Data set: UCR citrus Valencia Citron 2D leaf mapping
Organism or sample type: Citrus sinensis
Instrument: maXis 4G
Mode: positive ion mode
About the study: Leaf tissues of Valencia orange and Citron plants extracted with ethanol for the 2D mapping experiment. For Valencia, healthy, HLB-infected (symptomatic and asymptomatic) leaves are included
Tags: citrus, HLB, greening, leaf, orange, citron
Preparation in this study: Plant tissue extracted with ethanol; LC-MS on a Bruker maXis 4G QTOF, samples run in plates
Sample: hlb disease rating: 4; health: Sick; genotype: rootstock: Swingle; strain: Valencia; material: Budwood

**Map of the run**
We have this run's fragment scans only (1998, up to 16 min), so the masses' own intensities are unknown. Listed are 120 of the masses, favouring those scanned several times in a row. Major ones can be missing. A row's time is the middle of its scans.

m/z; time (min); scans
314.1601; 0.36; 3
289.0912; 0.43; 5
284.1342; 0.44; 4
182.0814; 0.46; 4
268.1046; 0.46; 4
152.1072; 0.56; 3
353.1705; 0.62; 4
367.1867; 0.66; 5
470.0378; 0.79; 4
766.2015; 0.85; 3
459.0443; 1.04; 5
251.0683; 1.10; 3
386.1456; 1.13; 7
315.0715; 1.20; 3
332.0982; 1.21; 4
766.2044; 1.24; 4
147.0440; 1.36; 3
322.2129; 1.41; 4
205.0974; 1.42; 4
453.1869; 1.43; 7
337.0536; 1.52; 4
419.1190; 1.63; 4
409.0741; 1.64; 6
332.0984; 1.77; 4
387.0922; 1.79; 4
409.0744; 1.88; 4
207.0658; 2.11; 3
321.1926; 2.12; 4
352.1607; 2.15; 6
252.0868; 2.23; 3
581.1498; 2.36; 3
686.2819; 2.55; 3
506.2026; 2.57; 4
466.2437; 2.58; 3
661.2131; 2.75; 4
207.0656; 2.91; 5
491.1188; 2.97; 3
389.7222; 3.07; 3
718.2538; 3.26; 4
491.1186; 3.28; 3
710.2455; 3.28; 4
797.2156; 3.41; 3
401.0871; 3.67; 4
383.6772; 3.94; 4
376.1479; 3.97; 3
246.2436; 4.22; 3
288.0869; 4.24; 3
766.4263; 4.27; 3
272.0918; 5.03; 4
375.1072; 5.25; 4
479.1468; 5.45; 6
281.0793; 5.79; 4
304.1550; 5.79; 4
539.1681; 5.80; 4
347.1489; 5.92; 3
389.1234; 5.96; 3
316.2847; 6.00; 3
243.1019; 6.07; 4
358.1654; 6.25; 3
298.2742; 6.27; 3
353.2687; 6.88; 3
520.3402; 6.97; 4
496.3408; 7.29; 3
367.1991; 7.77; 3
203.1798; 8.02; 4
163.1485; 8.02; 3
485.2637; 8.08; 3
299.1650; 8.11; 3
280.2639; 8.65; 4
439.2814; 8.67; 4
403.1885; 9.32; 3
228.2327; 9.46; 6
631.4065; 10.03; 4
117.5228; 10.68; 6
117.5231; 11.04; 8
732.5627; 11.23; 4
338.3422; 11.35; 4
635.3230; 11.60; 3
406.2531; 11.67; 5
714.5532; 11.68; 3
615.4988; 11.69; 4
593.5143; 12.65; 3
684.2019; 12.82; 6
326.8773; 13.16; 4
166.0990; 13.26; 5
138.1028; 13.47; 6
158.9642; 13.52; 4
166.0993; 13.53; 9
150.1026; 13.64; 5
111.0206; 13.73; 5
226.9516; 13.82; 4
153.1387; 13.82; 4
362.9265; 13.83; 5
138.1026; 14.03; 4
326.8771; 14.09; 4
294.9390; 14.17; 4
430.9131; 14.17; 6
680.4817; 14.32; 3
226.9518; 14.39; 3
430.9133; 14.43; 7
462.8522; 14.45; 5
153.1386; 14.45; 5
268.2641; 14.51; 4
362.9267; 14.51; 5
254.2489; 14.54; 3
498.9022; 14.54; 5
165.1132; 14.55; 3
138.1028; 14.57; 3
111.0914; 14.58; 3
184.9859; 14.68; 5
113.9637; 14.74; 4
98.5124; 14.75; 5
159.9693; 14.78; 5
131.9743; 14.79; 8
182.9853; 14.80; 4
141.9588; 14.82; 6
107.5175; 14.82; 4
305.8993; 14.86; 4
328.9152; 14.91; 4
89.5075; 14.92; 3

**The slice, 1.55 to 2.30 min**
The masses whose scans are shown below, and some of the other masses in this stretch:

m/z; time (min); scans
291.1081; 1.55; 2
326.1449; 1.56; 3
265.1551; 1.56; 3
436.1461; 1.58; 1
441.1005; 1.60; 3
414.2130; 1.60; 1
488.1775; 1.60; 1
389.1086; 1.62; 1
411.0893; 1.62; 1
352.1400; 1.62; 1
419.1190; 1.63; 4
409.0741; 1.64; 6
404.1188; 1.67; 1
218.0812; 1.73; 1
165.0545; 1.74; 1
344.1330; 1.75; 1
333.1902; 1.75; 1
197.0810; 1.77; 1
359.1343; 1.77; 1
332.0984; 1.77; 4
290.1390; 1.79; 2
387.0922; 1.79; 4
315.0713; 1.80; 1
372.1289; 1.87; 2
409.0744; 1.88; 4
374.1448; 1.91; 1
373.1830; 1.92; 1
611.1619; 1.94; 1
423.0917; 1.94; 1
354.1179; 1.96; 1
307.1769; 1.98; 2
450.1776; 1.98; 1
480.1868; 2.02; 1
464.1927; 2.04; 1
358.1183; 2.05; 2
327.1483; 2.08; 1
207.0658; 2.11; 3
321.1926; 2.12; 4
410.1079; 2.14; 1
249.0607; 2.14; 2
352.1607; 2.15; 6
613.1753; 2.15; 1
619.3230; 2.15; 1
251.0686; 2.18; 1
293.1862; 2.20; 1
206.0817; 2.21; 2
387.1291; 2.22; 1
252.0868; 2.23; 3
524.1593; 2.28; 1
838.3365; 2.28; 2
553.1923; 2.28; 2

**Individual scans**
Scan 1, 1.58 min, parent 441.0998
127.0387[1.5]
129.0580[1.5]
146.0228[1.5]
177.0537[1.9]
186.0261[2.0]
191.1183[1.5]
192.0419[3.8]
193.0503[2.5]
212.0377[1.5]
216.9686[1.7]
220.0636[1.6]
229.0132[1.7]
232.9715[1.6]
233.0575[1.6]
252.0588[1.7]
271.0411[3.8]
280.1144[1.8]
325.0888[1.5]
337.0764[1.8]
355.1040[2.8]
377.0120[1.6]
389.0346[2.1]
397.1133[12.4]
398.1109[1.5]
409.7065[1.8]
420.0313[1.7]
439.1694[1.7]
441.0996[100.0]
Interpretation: Best ion formula, uncertain: C17H22NaO12+. This scan alone may not settle the call.

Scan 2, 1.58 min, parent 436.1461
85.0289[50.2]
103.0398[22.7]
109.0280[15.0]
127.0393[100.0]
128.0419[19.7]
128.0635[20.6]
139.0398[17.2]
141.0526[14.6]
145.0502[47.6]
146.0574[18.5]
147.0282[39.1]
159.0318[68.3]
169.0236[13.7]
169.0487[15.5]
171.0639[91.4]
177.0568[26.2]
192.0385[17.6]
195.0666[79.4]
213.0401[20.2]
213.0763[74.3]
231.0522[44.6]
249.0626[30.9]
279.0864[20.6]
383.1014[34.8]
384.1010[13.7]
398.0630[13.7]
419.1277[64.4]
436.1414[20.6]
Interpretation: Best ion formula, uncertain: C17H26NO12+.
Assigned peaks: 85.0289 C4H5O2+ | 103.0398 C4H7O3+ | 109.0280 C6H5O2+ | 127.0393 C6H7O3+ | 139.0398 C7H7O3+ | 145.0502 C6H9O4+ | 147.0282 C5H7O5+ | 159.0318 C9H5NO2+• | 177.0568 C13H7N+• | 213.0401 C9H9O6+ | 213.0763 C10H13O5+ | 231.0522 C12H9NO4+• | 279.0864 C14H15O6+ | 436.1414 precursor

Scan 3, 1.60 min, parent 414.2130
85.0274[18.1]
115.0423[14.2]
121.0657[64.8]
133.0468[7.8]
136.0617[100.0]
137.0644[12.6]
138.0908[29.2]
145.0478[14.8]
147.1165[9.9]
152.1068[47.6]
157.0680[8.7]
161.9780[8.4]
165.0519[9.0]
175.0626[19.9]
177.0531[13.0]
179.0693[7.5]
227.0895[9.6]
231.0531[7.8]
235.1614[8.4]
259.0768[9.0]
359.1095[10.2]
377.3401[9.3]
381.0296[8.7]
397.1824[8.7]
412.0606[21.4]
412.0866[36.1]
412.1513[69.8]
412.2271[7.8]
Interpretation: By mass alone: 147.1165 C11H15+, 121.0657 C8H9O+. No confident formula. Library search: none.

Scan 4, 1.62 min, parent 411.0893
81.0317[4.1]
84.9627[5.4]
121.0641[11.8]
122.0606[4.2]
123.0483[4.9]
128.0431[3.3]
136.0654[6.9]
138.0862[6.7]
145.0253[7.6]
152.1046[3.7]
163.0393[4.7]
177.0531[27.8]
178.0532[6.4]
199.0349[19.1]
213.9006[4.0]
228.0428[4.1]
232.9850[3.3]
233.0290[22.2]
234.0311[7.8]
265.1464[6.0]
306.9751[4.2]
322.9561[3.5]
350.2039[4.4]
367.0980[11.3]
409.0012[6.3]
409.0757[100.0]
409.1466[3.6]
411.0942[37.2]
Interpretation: Mass differences fit CO2 to 367.0980. Tentative formulas, best first: C17H20ClN4O4S+, score 0.09. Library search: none.

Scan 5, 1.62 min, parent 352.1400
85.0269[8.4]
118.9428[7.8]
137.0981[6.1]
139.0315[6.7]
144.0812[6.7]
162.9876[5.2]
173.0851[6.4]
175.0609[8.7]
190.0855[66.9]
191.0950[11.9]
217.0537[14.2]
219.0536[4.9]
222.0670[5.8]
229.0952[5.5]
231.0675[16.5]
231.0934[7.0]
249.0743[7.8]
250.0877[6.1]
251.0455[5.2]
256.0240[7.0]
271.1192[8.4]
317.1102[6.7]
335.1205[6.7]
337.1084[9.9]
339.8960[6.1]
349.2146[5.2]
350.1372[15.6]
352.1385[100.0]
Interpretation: Ion formula C17H22NO7+; adduct and structure open. This scan alone may not settle the call.

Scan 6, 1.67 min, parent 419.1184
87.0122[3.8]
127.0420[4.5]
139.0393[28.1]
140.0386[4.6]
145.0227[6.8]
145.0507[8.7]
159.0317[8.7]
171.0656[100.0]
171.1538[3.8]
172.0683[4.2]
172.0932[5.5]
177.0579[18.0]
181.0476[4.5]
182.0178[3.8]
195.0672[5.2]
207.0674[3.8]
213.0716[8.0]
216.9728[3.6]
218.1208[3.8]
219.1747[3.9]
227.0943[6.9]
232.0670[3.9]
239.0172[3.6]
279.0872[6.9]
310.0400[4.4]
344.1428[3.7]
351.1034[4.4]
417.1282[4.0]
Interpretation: Ion C17H23O12+, likely [M+H]+ of C17H22O12; structure open. Likely class: Organooxygen compounds. This scan alone may not settle the call.
Assigned peaks: 139.0393 C7H7O3+ | 145.0507 C6H9O4+ | 171.0656 C8H11O4+ | 279.0872 C14H15O6+ loss of C3H8O6
Possible structures for C17H22O12 [M+H]+ (probability): COc1cc(OC2OC(COC(=O)CC(=O)O)C(O)C(O)C2O)cc(OC)c1O (in silico), p=0.11 | COc1cc(OC2OC(COC(=O)CC(=O)O)C(O)C(O)C2O)cc(O)c1OC (in silico), p=0.05 | other, p=0.84

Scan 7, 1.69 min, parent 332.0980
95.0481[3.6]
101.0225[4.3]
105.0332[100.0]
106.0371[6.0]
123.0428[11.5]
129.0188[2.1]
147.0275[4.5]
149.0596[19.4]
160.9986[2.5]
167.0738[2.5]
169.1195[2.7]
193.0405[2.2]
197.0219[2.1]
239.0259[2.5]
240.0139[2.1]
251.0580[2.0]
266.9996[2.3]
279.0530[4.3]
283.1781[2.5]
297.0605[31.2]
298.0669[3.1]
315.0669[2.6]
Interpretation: [M+NH4]+ of C13H14O9; best candidate, uncertain: 2-benzoyloxy-3,4,5-trihydroxyhexanedioic acid, O=C(OC(C(=O)O)C(O)C(O)C(O)C(=O)O)c1ccccc1. This scan alone may not settle the call.
Assigned peaks: 101.0225 C4H5O3+ | 105.0332 C7H5O+ | 149.0596 C9H9O2+ loss of C4H9NO7 | 297.0605 C13H13O8+ loss of H2O + NH3
Possible structures for C13H14O9 [M+NH4]+ (probability): 2-benzoyloxy-3,4,5-trihydroxyhexanedioic acid, O=C(OC(C(=O)O)C(O)C(O)C(O)C(=O)O)c1ccccc1, p=0.52 | other, p=0.48

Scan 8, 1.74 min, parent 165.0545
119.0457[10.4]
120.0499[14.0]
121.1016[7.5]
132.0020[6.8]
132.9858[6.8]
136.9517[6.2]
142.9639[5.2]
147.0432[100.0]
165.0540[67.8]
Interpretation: Best ion formula, uncertain: C9H9O3+. This scan alone may not settle the call.

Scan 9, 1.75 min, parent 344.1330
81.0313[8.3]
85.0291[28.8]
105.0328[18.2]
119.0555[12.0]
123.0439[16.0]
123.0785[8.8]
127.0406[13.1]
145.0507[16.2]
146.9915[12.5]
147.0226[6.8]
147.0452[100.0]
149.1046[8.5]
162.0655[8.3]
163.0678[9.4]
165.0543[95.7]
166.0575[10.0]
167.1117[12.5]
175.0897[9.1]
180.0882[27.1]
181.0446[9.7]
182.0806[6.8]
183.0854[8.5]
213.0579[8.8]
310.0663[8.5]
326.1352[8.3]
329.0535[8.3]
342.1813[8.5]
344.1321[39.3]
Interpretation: Ion C15H22NO8+, likely [M+NH4]+ of C15H18O8; structure open. This scan alone may not settle the call.
Assigned peaks: 85.0291 C4H5O2+ | 105.0328 C7H5O+ | 123.0439 C7H7O2+ | 145.0507 C6H9O4+ loss of C9H13NO4 | 147.0452 C9H7O2+ loss of C6H15NO6 | 165.0543 C9H9O3+ loss of C6H13NO5 | 182.0806 C9H12NO3+ loss of C6H10O5 | 344.1321 precursor
Possible structures for C15H18O8 [M+NH4]+ (probability): Coumaroyl Hexoside, O=C(C=Cc1ccc(O)cc1)OC1OC(CO)C(O)C(O)C1O, p=0.04 | O=C(O)C=Cc1ccccc1OC1OC(CO)C(O)C(O)C1O, p=0.03 | O=C(C=Cc1ccccc1O)OC1OC(CO)C(O)C(O)C1O, p=0.03 | other, p=0.90

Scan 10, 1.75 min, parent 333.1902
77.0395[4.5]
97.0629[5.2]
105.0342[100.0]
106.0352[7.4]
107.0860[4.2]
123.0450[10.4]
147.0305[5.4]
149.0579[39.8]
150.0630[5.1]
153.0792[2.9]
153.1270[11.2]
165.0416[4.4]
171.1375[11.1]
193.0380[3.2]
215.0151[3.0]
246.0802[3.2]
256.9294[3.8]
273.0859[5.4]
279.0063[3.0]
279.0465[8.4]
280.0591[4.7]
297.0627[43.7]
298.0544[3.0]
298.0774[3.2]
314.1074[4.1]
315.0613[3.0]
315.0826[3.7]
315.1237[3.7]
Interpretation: Mass differences fit C6H10O5 to 171.1375, C6H12O6 to 153.1270. By mass alone: 123.0450 C7H7O2+. No confident formula. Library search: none.

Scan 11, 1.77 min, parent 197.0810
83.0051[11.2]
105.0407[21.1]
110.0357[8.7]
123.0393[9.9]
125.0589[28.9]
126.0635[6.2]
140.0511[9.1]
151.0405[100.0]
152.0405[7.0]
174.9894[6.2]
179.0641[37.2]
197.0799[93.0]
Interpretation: Best ion formula, uncertain: C10H13O4+. This scan alone may not settle the call. Much of the strong signal is not assigned to this ion.

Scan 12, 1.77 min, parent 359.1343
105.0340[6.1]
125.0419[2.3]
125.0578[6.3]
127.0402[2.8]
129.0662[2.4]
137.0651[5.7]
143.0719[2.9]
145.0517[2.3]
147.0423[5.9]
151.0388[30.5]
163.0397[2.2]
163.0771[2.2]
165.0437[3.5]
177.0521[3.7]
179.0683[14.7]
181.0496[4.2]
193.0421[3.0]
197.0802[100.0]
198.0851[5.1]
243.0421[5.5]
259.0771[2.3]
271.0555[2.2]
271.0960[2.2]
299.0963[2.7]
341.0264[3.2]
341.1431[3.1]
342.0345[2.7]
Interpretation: Ion C16H23O9+, likely [M+H]+ of C16H22O9; structure open. This scan alone may not settle the call.
Assigned peaks: 105.0340 C7H5O+ | 151.0388 C8H7O3+ | 181.0496 C9H9O4+ loss of C7H14O5 | 197.0802 C10H13O4+ loss of C6H10O5

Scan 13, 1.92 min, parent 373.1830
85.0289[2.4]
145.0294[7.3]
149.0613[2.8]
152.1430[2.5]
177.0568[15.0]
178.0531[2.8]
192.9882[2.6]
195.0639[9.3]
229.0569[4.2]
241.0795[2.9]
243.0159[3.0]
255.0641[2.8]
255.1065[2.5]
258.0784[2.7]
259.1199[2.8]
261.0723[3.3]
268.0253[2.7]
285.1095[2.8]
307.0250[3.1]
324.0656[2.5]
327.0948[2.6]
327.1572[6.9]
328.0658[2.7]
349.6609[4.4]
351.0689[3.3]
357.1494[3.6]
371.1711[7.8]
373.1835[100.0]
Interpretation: By mass alone: 152.1430 C10H18N+, 85.0289 C4H5O2+. No confident formula. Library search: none.

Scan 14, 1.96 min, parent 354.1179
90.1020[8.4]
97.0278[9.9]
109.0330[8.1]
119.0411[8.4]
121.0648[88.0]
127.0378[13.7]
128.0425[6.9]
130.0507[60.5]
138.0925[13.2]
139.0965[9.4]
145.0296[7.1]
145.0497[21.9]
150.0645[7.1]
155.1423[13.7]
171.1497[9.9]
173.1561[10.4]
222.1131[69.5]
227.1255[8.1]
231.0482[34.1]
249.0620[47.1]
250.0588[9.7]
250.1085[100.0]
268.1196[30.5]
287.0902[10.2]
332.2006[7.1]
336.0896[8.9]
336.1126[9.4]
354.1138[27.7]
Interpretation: Best ion formula, uncertain: C16H20NO8+. This scan alone may not settle the call.
Assigned peaks: 97.0278 C5H5O2+ | 121.0648 C8H9O+ | 130.0507 C5H8NO3+ | 138.0925 C8H12NO+ | 145.0497 C6H9O4+ | 222.1131 C12H16NO3+ loss of C4H4O5 | 249.0620 C9H13O8+ loss of C7H7N | 250.1085 C13H16NO4+ loss of C3H4O4 | 268.1196 C13H18NO5+ loss of C3H2O3

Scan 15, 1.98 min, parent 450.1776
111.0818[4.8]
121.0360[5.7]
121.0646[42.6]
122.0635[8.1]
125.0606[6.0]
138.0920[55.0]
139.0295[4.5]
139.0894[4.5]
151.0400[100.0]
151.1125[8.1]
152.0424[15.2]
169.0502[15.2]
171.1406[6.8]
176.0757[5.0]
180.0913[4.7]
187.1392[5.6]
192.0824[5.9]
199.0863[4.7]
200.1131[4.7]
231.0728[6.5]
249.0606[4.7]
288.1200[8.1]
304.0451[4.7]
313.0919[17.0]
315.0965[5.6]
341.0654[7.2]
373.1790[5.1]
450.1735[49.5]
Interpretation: By mass alone: 151.1125 C10H15O+, 138.0920 C8H12NO+, 125.0606 C7H9O2+. No confident formula. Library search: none.

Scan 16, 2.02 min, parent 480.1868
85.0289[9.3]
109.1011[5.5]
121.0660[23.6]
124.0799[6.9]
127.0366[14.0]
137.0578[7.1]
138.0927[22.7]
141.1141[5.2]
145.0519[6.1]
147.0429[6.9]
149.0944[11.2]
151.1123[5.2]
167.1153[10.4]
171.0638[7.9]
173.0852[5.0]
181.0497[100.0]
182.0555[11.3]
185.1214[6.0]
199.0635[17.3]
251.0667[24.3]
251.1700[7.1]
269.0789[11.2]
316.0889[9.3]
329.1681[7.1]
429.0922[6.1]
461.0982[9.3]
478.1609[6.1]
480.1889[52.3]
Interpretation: By mass alone: 151.1123 C10H15O+, 109.1011 C8H13+, 85.0289 C4H5O2+. No confident formula. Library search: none.

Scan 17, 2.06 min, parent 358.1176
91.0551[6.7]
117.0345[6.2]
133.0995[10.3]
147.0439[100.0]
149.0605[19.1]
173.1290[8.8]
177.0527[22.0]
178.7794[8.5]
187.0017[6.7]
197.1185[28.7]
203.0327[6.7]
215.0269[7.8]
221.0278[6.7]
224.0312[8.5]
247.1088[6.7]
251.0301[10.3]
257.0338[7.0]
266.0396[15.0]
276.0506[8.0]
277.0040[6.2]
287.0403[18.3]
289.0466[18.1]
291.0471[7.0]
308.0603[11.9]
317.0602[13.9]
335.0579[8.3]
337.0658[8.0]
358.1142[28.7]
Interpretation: By mass alone: 173.1290 C8H17N2O2+, 91.0551 C7H7+. No confident formula. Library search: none.

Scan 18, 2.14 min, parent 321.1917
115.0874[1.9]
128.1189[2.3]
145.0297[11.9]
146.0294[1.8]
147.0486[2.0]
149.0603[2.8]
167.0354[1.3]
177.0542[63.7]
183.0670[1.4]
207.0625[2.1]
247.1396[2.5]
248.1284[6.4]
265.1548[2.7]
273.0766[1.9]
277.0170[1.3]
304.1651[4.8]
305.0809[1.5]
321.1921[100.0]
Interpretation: Ion C16H25N4O3+, likely [M+H]+ of C16H24N4O3; structure open. Likely class: Cinnamic acids and derivatives.
Assigned peaks: 149.0603 C9H9O2+ loss of C7H16N4O | 177.0542 C10H9O3+ loss of C6H16N4 | 248.1284 C14H18NO3+ loss of C2H7N3 | 265.1548 C14H21N2O3+ loss of C2H4N2 | 304.1651 C16H22N3O3+ loss of NH3 | 321.1921 precursor
Possible structures for C16H24N4O3 [M+H]+ (probability): CN=C(N)NCCCCNC(=O)C=Cc1ccc(O)c(OC)c1 (in silico), p=0.20 | other, p=0.80

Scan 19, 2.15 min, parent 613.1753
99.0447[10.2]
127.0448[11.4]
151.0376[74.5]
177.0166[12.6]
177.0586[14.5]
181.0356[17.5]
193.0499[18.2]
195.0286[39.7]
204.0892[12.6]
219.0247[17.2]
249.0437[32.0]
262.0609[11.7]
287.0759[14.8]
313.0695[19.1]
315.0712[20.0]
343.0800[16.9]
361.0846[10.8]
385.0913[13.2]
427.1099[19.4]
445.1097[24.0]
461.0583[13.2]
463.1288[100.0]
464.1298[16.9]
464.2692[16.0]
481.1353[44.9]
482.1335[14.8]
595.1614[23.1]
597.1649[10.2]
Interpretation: Best ion formula, uncertain: C25H34NaO16+.
Assigned peaks: 99.0447 C5H7O2+ | 151.0376 C6H8NaO3+ | 177.0166 C7H6NaO4+ | 193.0499 C10H9O4+ | 195.0286 C9H7O5+ | 287.0759 C12H15O8+ | 315.0712 C13H15O9+ | 343.0800 C16H16NaO7+ | 385.0913 C18H18NaO8+ | 427.1099 C15H23O14+ loss of C10H11NaO2 | 445.1097 C20H22NaO10+ loss of C5H12O6 | 461.0583 C17H17O15+ loss of C8H17NaO | 481.1353 C22H25O12+ | 595.1614 C25H32NaO15+ loss of H2O

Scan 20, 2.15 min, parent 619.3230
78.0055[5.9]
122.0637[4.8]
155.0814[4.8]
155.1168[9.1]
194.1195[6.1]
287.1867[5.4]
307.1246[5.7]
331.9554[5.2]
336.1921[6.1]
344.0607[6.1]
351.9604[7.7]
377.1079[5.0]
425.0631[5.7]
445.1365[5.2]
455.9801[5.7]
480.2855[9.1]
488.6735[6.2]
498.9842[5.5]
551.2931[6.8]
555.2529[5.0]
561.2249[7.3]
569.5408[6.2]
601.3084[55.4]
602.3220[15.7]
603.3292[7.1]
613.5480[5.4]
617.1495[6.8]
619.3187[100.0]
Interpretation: No confident formula. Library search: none.

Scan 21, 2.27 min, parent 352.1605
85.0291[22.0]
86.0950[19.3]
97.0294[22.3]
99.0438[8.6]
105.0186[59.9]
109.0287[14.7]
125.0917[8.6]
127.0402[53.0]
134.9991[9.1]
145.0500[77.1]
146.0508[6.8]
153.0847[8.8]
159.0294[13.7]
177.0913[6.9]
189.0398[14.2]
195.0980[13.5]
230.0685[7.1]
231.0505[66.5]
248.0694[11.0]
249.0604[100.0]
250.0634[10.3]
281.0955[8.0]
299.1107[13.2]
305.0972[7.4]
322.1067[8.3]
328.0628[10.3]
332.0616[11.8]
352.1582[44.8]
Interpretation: Ion C14H26NO9+, likely [M+NH4]+ of C14H22O9; structure open.
Assigned peaks: 85.0291 C4H5O2+ | 97.0294 C5H5O2+ | 99.0438 C5H7O2+ | 105.0186 C3H5O4+ | 109.0287 C6H5O2+ | 145.0500 C6H9O4+ | 159.0294 C6H7O5+ loss of C8H19NO4 | 177.0913 C11H13O2+ | 189.0398 C7H9O6+ loss of C7H17NO3 | 248.0694 C13H12O5+• | 249.0604 C9H13O8+ loss of C5H13NO | 352.1582 precursor
Possible structures for C14H22O9 [M+NH4]+ (probability): CC(C)=CCOC1OC(COC(=O)CC(=O)O)C(O)C(O)C1O (in silico), p=0.08 | C=CC(C)(C)OC1OC(COC(=O)CC(=O)O)C(O)C(O)C1O (in silico), p=0.03 | other, p=0.89

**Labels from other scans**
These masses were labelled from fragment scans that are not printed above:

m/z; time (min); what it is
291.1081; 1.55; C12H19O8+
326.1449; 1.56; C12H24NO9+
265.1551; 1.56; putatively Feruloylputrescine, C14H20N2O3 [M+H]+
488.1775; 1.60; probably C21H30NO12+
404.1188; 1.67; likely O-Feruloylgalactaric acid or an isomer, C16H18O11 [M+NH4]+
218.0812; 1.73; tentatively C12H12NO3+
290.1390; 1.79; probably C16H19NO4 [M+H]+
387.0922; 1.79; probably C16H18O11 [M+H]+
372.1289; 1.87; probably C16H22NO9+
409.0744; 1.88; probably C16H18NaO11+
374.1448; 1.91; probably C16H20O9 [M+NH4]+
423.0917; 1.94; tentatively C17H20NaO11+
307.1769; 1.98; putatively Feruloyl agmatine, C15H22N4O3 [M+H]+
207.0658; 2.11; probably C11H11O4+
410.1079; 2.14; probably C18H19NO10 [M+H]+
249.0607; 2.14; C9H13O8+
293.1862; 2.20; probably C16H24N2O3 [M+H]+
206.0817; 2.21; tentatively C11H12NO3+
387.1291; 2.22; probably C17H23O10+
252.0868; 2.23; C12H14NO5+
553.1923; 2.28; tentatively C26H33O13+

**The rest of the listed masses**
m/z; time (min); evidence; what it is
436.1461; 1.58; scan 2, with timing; probably [M+NH4]+ of the molecule that gives 419.1190 (C17H22O12)
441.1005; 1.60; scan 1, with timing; probably [M+Na]+ of the molecule that gives 419.1190 (C17H22O12)
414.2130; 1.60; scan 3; unassigned
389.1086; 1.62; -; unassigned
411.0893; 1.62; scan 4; unassigned
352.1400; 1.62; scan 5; probably C17H22NO7+
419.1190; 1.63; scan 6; probably C17H22O12 [M+H]+
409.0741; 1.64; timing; probably [M+Na]+ of the molecule that gives 404.1188 (likely O-Feruloylgalactaric acid or an isomer)
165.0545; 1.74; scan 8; tentatively C9H9O3+
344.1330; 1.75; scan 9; probably C15H18O8 [M+NH4]+
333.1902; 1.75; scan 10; unassigned
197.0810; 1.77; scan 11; tentatively C10H13O4+ (the spectrum may be mixed)
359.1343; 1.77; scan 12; probably C16H22O9 [M+H]+
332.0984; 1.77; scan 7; tentatively 2-benzoyloxy-3,4,5-trihydroxyhexanedioic acid, C13H14O9 [M+NH4]+
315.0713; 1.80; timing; probably [M+H]+ of the molecule that gives 332.0984 (C13H14O9)
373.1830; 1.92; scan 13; unassigned
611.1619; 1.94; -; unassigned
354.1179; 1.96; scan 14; tentatively C16H20NO8+
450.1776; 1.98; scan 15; unassigned
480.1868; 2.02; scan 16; unassigned
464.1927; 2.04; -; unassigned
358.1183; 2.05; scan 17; unassigned
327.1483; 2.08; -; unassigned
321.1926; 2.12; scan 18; probably C16H24N4O3 [M+H]+
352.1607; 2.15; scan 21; probably C14H22O9 [M+NH4]+
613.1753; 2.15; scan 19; tentatively C25H34NaO16+
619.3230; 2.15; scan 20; unassigned
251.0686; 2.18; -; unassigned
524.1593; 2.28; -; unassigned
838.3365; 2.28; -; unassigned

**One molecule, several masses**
- At 1.63 min, 3 masses probably come from one molecule, C17H22O12: 419.1190 [M+H]+, 441.1005 [M+Na]+ and 436.1461 [M+NH4]+.
- At 1.67 min, 2 masses probably come from one molecule, likely O-Feruloylgalactaric acid or an isomer (C16H18O11): 404.1188 [M+NH4]+ and 409.0741 [M+Na]+.
- At 1.77 min, 2 masses probably come from one molecule, tentatively 2-benzoyloxy-3,4,5-trihydroxyhexanedioic acid (C13H14O9): 332.0984 [M+NH4]+ and 315.0713 [M+H]+.